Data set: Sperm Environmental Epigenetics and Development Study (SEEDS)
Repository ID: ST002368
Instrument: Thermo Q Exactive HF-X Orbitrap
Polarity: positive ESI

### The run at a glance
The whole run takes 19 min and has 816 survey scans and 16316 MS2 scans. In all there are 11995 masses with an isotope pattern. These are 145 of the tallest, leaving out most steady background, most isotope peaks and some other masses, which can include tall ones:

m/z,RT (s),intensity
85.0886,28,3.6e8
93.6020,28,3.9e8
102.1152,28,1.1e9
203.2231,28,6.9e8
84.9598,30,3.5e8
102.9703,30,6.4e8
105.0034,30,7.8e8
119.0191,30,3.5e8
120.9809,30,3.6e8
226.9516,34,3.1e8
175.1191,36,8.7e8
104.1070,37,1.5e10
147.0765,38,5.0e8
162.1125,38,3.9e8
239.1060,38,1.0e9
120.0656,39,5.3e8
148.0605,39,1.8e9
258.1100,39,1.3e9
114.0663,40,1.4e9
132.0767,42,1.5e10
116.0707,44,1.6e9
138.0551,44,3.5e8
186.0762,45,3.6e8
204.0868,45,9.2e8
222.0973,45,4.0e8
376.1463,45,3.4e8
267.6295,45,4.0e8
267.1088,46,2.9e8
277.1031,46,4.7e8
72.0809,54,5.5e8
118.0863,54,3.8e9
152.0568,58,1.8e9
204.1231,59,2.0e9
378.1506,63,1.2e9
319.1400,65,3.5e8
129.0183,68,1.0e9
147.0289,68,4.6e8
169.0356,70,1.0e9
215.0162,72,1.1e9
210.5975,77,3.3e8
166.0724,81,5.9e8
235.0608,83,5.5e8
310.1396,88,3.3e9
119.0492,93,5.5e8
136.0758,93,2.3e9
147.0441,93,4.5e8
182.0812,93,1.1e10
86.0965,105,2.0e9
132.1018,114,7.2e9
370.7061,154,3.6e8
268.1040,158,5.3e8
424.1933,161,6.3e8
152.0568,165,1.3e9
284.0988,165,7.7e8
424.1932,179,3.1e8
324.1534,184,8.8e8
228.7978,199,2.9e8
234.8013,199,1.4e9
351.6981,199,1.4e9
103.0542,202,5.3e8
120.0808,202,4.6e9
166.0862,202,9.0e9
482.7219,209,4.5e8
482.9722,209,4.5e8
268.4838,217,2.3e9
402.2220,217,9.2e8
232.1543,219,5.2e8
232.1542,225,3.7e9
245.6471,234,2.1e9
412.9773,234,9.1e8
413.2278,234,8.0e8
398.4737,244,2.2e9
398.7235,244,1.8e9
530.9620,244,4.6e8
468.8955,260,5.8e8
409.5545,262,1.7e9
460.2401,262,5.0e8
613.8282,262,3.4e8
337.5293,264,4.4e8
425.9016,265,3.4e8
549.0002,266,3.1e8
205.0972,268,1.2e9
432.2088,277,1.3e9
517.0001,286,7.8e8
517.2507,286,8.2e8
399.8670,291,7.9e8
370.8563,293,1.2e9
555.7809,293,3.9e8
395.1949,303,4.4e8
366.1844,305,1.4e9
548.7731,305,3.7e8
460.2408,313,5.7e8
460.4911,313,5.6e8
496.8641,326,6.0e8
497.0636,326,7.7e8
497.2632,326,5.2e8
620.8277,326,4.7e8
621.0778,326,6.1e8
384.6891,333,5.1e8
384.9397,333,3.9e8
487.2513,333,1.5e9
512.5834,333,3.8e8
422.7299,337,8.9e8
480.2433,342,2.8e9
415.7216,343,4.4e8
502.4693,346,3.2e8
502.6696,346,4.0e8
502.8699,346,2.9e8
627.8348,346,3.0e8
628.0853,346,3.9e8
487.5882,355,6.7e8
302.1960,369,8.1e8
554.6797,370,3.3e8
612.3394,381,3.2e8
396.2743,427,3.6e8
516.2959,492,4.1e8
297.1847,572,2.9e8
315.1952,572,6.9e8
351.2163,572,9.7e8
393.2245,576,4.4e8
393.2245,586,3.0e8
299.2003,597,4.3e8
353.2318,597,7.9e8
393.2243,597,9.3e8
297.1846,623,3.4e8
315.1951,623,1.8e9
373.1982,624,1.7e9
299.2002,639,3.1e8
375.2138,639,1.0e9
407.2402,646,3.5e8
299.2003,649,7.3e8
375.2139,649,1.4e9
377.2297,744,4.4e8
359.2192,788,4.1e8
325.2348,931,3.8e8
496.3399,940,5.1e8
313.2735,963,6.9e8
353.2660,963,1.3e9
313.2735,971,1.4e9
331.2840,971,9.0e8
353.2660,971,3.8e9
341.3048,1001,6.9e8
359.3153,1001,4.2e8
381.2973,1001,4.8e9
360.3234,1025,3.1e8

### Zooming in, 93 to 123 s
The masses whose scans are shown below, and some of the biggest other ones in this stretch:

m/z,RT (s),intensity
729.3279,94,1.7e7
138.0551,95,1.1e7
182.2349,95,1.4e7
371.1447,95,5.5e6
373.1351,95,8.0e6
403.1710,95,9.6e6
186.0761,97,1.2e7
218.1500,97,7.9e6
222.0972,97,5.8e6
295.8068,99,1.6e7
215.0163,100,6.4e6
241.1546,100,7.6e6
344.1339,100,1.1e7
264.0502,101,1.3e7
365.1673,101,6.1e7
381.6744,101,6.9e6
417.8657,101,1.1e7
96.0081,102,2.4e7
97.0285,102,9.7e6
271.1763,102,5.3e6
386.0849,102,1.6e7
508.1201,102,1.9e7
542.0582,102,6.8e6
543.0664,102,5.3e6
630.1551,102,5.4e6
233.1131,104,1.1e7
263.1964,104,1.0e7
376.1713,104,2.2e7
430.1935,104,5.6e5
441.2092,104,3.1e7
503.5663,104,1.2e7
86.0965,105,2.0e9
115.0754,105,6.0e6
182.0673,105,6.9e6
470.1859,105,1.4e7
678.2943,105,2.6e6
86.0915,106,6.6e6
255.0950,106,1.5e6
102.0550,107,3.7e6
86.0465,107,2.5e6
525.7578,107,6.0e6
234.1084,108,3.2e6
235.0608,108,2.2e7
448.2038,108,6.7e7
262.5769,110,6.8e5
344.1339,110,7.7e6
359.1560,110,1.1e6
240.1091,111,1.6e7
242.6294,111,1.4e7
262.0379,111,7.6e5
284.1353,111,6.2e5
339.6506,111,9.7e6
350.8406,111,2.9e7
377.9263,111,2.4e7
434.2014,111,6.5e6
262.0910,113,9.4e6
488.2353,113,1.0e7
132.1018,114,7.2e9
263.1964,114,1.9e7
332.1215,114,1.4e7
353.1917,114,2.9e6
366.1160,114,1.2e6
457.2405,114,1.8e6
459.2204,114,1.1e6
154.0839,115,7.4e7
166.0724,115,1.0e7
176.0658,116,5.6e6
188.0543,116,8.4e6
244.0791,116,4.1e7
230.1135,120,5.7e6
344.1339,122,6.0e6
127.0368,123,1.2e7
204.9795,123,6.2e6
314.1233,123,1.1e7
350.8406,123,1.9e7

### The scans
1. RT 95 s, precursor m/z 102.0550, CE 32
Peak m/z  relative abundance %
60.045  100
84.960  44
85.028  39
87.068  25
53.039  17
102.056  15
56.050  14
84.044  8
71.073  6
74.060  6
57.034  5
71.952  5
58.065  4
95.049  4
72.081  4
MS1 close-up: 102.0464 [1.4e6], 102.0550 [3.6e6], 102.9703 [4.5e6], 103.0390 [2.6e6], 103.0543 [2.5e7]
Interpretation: Ion formula C4H8NO2+; adduct and structure open. May be an in-source fragment.

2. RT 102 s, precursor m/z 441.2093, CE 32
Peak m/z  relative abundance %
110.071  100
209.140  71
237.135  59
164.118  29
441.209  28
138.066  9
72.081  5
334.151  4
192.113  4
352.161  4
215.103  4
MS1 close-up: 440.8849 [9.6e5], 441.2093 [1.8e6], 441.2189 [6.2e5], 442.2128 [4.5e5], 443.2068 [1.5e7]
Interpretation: C18H29N6O7+; most likely C18H28N6O7 as [M+H]+. No structure assigned. Likely class: Polypeptides.
Ranked candidates for C18H28N6O7 [M+H]+: CC(NC(=O)C(CC(=O)O)NC(=O)C(NC(=O)C(N)Cc1cnc[nH]1)C(C)C)C(=O)O (in silico), p=21%; none of these, p=79%

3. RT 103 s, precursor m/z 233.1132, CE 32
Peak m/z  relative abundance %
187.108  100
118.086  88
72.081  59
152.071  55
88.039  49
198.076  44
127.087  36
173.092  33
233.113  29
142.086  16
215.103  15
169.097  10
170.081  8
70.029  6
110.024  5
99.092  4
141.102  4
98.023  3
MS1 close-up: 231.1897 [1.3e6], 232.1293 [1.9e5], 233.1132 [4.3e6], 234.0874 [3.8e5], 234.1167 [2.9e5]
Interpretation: Level 3: related to the [M+H]+ ion of aspartylleucine, CC(C)CC(NC(=O)C(N)CC(=O)O)C(=O)O, with -CH2 (-14.0157 Da). 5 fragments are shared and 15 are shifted. So [M+H]+ of C9H16N2O5. Suggests one CH2 fewer (demethylated form or lower homolog). The link is tentative.

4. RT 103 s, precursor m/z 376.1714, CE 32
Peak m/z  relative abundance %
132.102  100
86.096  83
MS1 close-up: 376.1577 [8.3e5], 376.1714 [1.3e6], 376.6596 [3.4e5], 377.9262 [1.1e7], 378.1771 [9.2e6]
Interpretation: Fragments with one fitting formula: 132.102 C6H14NO2+, 86.096 C5H12N+. Possible markers: 86.096 (leucine or isoleucine immonium). Formula candidates: C15H26N3O8+ 0.81. The first would be C15H25N3O8 as [M+H]+. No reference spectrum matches.

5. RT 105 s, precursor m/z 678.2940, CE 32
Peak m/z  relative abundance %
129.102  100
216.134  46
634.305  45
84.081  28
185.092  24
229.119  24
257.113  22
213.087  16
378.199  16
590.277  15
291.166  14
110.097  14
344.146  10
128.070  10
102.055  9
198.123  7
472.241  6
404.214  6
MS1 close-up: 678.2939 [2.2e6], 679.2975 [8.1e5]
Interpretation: Losses from the precursor: CO2 to 634.305. Fragments with one fitting formula: 129.102 C6H13N2O+, 128.070 C6H10NO2+, 110.097 C7H12N+, 102.055 C4H8NO2+, 84.081 C5H10N+. Possible markers: 84.081 (lysine or pipecolate immonium). Formula: undetermined. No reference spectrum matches.

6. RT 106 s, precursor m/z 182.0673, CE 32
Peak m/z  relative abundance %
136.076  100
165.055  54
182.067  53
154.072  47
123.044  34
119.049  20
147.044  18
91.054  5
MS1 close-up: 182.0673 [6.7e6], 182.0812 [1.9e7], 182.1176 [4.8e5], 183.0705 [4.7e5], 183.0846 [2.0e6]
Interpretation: Losses from the precursor: CO to 154.072. Ion formula C6H8N5O2+; adduct and structure open. A better scan would help confirm this. The spectrum may be mixed.

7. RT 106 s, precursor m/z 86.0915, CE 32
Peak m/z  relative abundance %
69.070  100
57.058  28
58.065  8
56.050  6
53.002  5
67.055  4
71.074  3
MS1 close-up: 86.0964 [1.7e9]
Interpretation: Formula: undetermined. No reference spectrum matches. The spectrum may be mixed.

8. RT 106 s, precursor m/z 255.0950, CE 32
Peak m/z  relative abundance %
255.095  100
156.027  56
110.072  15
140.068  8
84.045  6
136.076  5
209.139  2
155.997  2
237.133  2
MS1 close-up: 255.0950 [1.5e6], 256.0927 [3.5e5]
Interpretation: Appears at about the same time as scan 3, and together they fit one molecule, C9H16N2O5, as [M+H]+ there and [M+Na]+ here. [M+Na]+ of C9H16N2O5; a weak lead is Aspartyl-Valine, CC(C)C(NC(=O)C(N)CC(=O)O)C(=O)O or something close to it.

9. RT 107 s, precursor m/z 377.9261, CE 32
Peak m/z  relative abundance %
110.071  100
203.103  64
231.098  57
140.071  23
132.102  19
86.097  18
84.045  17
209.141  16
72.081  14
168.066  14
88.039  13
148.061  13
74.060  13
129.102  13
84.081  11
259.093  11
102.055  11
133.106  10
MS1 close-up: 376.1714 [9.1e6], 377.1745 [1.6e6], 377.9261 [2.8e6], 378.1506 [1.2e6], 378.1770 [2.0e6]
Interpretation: Fragments with one fitting formula: 140.071 C7H10NO2+, 132.102 C6H14NO2+, 110.071 C5H8N3+, 86.097 C5H12N+, 84.045 C4H6NO+. Possible markers: 110.071 (histidine immonium), 86.097 (leucine or isoleucine immonium), 84.045 (glutamate or glutamine fragment). Formula: undetermined. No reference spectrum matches. The spectrum may be mixed.

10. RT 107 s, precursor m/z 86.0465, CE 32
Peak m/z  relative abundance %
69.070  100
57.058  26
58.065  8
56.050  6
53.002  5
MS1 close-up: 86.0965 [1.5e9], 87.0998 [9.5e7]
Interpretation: Fragments with one fitting formula: 56.050 C3H6N+. Formula: undetermined. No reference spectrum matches. The spectrum may be mixed.

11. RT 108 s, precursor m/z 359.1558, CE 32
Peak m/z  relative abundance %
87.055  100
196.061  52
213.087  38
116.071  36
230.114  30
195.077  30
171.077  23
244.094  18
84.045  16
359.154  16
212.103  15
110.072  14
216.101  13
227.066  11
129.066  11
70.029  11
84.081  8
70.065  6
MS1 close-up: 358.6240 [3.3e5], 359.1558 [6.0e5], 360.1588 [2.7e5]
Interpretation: Losses from the precursor: C5H7NO3 to 230.114. Fragments with one fitting formula: 171.077 C7H11N2O3+, 116.071 C5H10NO2+, 110.072 C5H8N3+, 87.055 C3H7N2O+, 84.045 C4H6NO+. Possible markers: 84.045 (glutamate or glutamine fragment). Formula: undetermined. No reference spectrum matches.

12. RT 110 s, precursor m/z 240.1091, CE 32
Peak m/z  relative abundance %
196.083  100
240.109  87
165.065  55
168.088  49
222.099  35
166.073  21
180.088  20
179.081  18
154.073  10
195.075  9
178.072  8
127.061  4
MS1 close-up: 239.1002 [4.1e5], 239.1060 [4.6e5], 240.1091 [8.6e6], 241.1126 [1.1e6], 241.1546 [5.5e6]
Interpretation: Neutral formula C9H13N5O3 ([M+H]+); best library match Dihydrobiopterin, SMILES CC(O)C(O)C1=Nc2c([nH]c(N)nc2=O)NC1. Stereochemistry is not determined.

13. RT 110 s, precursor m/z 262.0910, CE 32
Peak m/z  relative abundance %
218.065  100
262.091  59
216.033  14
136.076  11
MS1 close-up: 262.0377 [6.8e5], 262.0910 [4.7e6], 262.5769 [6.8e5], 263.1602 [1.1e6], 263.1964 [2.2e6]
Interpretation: Elutes with scan 12, and together they fit one molecule, C9H13N5O3, as [M+H]+ there and [M+Na]+ here. Tentatively Dihydrobiopterin, CC(O)C(O)C1=Nc2c([nH]c(N)nc2=O)NC1 (C9H13N5O3, [M+Na]+).
Ranked candidates for C9H13N5O3 [M+Na]+: Dihydrobiopterin, CC(O)C(O)C1=Nc2c([nH]c(N)nc2=O)NC1, p=63%; none of these, p=37%

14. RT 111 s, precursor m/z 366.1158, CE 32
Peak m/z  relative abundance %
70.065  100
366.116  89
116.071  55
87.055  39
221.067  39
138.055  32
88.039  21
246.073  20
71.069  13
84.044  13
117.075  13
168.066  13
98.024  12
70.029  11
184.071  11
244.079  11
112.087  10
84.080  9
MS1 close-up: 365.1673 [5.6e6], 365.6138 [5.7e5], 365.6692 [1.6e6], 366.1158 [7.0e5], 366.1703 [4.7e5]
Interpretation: Likely N-Fructosyl tyrosine, O=C(O)C(Cc1ccc(O)cc1)NCC1(O)OC(CO)C(O)C1O or a close isomer (C15H21NO8, [M+Na]+). Likely class: Carboxylic acids and derivatives. This ion alone may not settle the call. The spectrum may be mixed.

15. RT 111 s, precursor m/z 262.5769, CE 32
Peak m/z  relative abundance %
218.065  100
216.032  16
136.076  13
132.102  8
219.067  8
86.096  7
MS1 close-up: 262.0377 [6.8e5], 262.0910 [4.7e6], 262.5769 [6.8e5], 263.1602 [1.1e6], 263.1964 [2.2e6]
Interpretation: Formula: undetermined. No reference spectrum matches. The spectrum may be mixed.

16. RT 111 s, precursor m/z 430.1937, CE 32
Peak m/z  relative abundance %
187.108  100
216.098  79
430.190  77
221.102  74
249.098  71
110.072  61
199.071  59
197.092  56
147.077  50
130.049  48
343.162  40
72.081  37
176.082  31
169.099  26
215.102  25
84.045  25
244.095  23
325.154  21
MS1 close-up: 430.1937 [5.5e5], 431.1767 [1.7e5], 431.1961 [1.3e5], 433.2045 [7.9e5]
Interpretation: Fragments with one fitting formula: 147.077 C5H11N2O3+, 130.049 C5H8NO3+, 110.072 C5H8N3+, 84.045 C4H6NO+, 72.081 C4H10N+. Possible markers: 110.072 (histidine immonium), 84.045 (glutamate or glutamine fragment). Formula candidates: C17H28N5O8+ 0.57. The first would be C17H27N5O8 as [M+H]+. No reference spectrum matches.

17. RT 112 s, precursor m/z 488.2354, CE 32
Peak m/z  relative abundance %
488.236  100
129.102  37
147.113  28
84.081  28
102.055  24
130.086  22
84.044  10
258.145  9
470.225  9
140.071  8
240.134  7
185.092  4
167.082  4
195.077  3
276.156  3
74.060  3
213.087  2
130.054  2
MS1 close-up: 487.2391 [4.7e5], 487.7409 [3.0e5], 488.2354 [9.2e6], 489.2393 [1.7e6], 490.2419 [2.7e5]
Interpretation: Losses from the precursor: H2O to 470.225. C20H34N5O9+; most likely C20H33N5O9 as [M+H]+. No structure assigned.
Ranked candidates: CC(O)C(NC(=O)C1CCC(=O)N1)C(=O)NC(CCC(=O)O)C(=O)NC(CCCCN)C(=O)O as [M+H]+ (in silico), p=9%; CC(O)C(NC(=O)C(N)CCC(=O)O)C(=O)NC(CCC(=O)O)C(=O)NC(CCCCN)C(=O)O as [M+H-H2O]+ (in silico), p=4%; none of these, p=87%

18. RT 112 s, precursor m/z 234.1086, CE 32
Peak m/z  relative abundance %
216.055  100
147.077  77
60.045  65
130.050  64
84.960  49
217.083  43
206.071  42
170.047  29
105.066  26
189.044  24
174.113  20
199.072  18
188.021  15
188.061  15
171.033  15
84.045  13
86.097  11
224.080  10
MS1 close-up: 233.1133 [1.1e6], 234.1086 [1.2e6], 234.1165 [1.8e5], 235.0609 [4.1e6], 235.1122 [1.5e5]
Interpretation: Losses from the precursor: NH3 to 217.083, H2O + NH3 to 199.072, C5H7NO3 to 105.066. Fragments with one fitting formula: 147.077 C5H11N2O3+, 130.050 C5H8NO3+, 105.066 C3H9N2O2+, 84.045 C4H6NO+, 60.045 C2H6NO+. Formula: undetermined. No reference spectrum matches.

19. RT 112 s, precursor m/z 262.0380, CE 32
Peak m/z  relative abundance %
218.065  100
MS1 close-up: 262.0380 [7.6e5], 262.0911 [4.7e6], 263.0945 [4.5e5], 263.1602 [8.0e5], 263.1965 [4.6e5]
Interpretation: Ion formula C9H12NO6S+; adduct and structure open. A better scan would help confirm this. The spectrum may be mixed.

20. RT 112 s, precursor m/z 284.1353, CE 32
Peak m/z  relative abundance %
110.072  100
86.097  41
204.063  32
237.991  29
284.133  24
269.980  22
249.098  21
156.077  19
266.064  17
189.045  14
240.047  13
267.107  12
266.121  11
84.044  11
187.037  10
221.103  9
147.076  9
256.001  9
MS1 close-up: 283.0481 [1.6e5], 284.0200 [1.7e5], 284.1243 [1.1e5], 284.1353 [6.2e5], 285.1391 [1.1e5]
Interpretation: Losses from the precursor: H2O + NH3 to 249.098. Ion formula probably C11H18N5O4+.
Ranked candidates for C11H17N5O4 [M+H]+: Histidylglutamine, NC(=O)CCC(NC(=O)C(N)Cc1c[nH]cn1)C(=O)O, p=20%; Histidinyl-Gamma-glutamate, NC(CCC(=O)NC(=O)C(N)Cc1cnc[nH]1)C(=O)O, p=9%; glutaminylhistidine, NC(=O)CCC(N)C(=O)NC(Cc1cnc[nH]1)C(=O)O, p=8%; none of these, p=63%

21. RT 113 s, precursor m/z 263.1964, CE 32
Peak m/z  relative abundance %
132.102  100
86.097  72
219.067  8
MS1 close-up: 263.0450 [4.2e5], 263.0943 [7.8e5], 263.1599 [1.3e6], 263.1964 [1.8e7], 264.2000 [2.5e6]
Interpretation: Ion formula probably C12H27N2O4+. Likely class: Carboxylic acids and derivatives.

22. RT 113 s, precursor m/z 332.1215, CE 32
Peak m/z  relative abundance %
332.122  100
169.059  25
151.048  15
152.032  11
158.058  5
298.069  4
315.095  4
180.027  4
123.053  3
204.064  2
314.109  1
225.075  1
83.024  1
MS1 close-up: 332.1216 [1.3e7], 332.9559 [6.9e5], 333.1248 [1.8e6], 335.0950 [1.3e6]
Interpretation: Losses from the precursor: NH3 to 315.095. Likely tyrosylglutamine, NC(=O)CCC(NC(=O)C(N)Cc1ccc(O)cc1)C(=O)O or a close isomer (C14H19N3O5, [M+Na]+).

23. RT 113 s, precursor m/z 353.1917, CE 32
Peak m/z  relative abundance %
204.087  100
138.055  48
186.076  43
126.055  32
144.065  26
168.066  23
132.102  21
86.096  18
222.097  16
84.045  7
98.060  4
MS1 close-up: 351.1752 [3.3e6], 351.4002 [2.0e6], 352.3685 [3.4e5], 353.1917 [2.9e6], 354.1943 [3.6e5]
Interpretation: Fragments with one fitting formula: 144.065 C6H10NO3+, 138.055 C7H8NO2+, 132.102 C6H14NO2+, 126.055 C6H8NO2+, 86.096 C5H12N+. Possible markers: 86.096 (leucine or isoleucine immonium). Formula: undetermined. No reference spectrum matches.

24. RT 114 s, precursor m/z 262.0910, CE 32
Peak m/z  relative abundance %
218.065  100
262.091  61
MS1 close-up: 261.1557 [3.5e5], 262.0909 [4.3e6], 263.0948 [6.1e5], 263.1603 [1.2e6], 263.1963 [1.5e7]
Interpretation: Comes out with scan 12, and the two masses fit one molecule, C9H13N5O3, as [M+H]+ there and [M+Na]+ here. Likely Dihydrobiopterin, CC(O)C(O)C1=Nc2c([nH]c(N)nc2=O)NC1 (C9H13N5O3, [M+Na]+). This ion alone may not settle the call.

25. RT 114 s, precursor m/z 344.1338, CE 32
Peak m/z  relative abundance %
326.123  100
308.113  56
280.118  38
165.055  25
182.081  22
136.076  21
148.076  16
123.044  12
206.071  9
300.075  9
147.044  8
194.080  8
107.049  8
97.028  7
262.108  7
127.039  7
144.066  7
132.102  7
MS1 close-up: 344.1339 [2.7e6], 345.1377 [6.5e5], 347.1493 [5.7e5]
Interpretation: Losses from the precursor: H2O to 326.123, 2 H2O to 308.113, CH2O2 + H2O to 280.118, C6H10O5 to 182.081. C15H22NO8+; most likely C15H21NO8 as [M+H]+. No structure assigned.
Ranked candidates for C15H21NO8 [M+H]+: N-(1-deoxy-fructopyranos-1-yl)-tyrosine betaine, O=C(O)C(Cc1ccc(O)cc1)NCC1(O)OCC(O)C(O)C1O, p=18%; N-Fructosyl tyrosine, O=C(O)C(Cc1ccc(O)cc1)NCC1(O)OC(CO)C(O)C1O, p=17%; O=C(O)C(Cc1ccc(O)cc1)NCC(=O)C(O)C(O)C(O)CO, p=3%; none of these, p=62%

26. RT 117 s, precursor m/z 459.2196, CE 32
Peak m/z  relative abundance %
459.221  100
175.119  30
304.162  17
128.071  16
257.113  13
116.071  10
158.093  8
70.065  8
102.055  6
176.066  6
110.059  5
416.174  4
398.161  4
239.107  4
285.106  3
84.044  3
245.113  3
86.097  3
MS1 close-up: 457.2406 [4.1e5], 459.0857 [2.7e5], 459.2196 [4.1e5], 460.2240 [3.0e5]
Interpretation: Fragments with one fitting formula: 158.093 C6H12N3O2+, 128.071 C6H10NO2+, 116.071 C5H10NO2+, 102.055 C4H8NO2+, 70.065 C4H8N+. Possible markers: 70.065 (proline immonium). Formula: undetermined. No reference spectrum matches.

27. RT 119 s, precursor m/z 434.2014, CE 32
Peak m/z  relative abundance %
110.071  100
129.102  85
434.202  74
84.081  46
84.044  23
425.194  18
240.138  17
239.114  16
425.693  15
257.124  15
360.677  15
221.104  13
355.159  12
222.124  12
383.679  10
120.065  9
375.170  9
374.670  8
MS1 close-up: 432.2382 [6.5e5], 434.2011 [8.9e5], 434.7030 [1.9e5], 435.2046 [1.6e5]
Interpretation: Fragments with one fitting formula: 129.102 C6H13N2O+, 120.065 C4H10NO3+, 110.071 C5H8N3+, 84.081 C5H10N+, 84.044 C4H6NO+. Possible markers: 110.071 (histidine immonium), 84.081 (lysine or pipecolate immonium), 84.044 (glutamate or glutamine fragment). Formula candidates: C18H29N5NaO6+ 0.14. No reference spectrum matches.

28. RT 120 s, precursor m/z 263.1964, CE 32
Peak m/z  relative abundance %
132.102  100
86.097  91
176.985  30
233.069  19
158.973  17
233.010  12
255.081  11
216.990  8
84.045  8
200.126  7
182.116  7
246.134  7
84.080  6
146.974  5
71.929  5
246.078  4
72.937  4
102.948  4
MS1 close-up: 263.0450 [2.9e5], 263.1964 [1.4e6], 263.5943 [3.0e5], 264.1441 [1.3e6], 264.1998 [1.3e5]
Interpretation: Ion formula C12H27N2O4+; adduct and structure open.

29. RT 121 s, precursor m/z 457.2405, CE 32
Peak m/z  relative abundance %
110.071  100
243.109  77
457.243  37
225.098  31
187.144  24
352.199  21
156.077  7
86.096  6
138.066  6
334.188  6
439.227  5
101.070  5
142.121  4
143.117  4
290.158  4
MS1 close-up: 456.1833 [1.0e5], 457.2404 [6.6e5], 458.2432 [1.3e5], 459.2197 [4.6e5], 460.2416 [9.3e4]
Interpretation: C19H33N6O7+; most likely C19H32N6O7 as [M+H]+. No structure assigned.
Ranked candidates for C19H32N6O7 [M+H]+: CCC(C)C(NC(=O)C(N)C(C)O)C(=O)NC(Cc1cnc[nH]1)C(=O)NC(CO)C(=O)O (in silico), p=9%; CC(C)CC(NC(=O)C(N)C(C)O)C(=O)NC(Cc1cnc[nH]1)C(=O)NC(CO)C(=O)O (in silico), p=5%; none of these, p=86%

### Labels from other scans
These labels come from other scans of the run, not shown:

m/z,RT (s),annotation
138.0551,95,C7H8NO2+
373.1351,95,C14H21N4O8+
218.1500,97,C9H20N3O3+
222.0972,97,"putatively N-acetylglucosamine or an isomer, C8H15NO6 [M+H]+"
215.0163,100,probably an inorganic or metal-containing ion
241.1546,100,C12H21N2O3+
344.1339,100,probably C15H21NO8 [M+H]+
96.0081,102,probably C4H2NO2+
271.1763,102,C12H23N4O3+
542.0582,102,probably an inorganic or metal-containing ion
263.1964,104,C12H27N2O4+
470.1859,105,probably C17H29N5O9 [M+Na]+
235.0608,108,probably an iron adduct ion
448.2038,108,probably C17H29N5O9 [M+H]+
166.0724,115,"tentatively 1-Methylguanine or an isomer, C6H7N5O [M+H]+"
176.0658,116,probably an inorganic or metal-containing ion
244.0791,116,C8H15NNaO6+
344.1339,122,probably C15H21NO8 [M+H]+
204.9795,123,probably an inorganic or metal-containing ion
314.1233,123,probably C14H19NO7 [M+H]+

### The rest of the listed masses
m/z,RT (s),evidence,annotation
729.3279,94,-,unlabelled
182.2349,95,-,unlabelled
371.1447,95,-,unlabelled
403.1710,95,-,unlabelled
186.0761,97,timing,probably [M+H-2H2O]+ of the molecule that gives 222.0972 (putatively N-acetylglucosamine or an isomer)
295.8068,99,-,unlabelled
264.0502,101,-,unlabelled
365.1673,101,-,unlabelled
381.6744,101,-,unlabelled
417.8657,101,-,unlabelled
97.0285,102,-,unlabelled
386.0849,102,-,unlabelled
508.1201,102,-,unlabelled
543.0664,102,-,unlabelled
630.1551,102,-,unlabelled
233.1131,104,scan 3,probably C9H16N2O5 [M+H]+
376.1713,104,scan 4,unlabelled
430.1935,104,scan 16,unlabelled
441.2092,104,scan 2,probably C18H28N6O7 [M+H]+
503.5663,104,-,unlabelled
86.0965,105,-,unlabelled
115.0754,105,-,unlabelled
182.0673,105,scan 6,probably C6H8N5O2+ (the spectrum may be mixed)
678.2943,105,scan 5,unlabelled
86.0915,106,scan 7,unlabelled
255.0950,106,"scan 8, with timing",probably [M+Na]+ of the molecule that gives 233.1131 (C9H16N2O5)
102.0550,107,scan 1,C4H8NO2+
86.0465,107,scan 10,unlabelled
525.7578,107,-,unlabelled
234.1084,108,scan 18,unlabelled
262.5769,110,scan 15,unlabelled
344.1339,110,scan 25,probably C15H21NO8 [M+H]+
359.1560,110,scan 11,unlabelled
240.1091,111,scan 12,"putatively Dihydrobiopterin, C9H13N5O3 [M+H]+"
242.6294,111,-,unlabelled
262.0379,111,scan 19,probably C9H12NO6S+ (the spectrum may be mixed)
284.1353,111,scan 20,tentatively C11H18N5O4+
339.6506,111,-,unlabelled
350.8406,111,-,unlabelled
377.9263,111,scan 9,unlabelled
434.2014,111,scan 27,unlabelled
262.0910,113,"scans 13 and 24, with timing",probably [M+Na]+ of the molecule that gives 240.1091 (putatively Dihydrobiopterin)
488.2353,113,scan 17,probably C20H33N5O9 [M+H]+
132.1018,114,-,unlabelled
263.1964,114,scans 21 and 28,tentatively C12H27N2O4+
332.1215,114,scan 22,"likely tyrosylglutamine or an isomer, C14H19N3O5 [M+Na]+"
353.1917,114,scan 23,unlabelled
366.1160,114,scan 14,"likely N-Fructosyl tyrosine or an isomer, C15H21NO8 [M+Na]+ (the spectrum may be mixed)"
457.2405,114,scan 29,probably C19H32N6O7 [M+H]+
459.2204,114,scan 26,unlabelled
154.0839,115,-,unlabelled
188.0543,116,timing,probably [M+Na]+ of the molecule that gives 166.0724 (tentatively 1-Methylguanine or an isomer)
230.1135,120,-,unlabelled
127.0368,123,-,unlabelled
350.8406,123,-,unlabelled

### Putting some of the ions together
- At 97 s, 2 masses probably come from one molecule, putatively N-acetylglucosamine or an isomer (C8H15NO6): 222.0972 [M+H]+ and 186.0761 [M+H-2H2O]+.
- At 104 s, 2 masses probably come from one molecule, C9H16N2O5: 233.1131 [M+H]+ and 255.0950 [M+Na]+.
- At 111 s, 2 masses probably come from one molecule, putatively Dihydrobiopterin (C9H13N5O3): 240.1091 [M+H]+ and 262.0910 [M+Na]+.
- At 115 s, 2 masses probably come from one molecule, tentatively 1-Methylguanine or an isomer (C6H7N5O): 166.0724 [M+H]+ and 188.0543 [M+Na]+.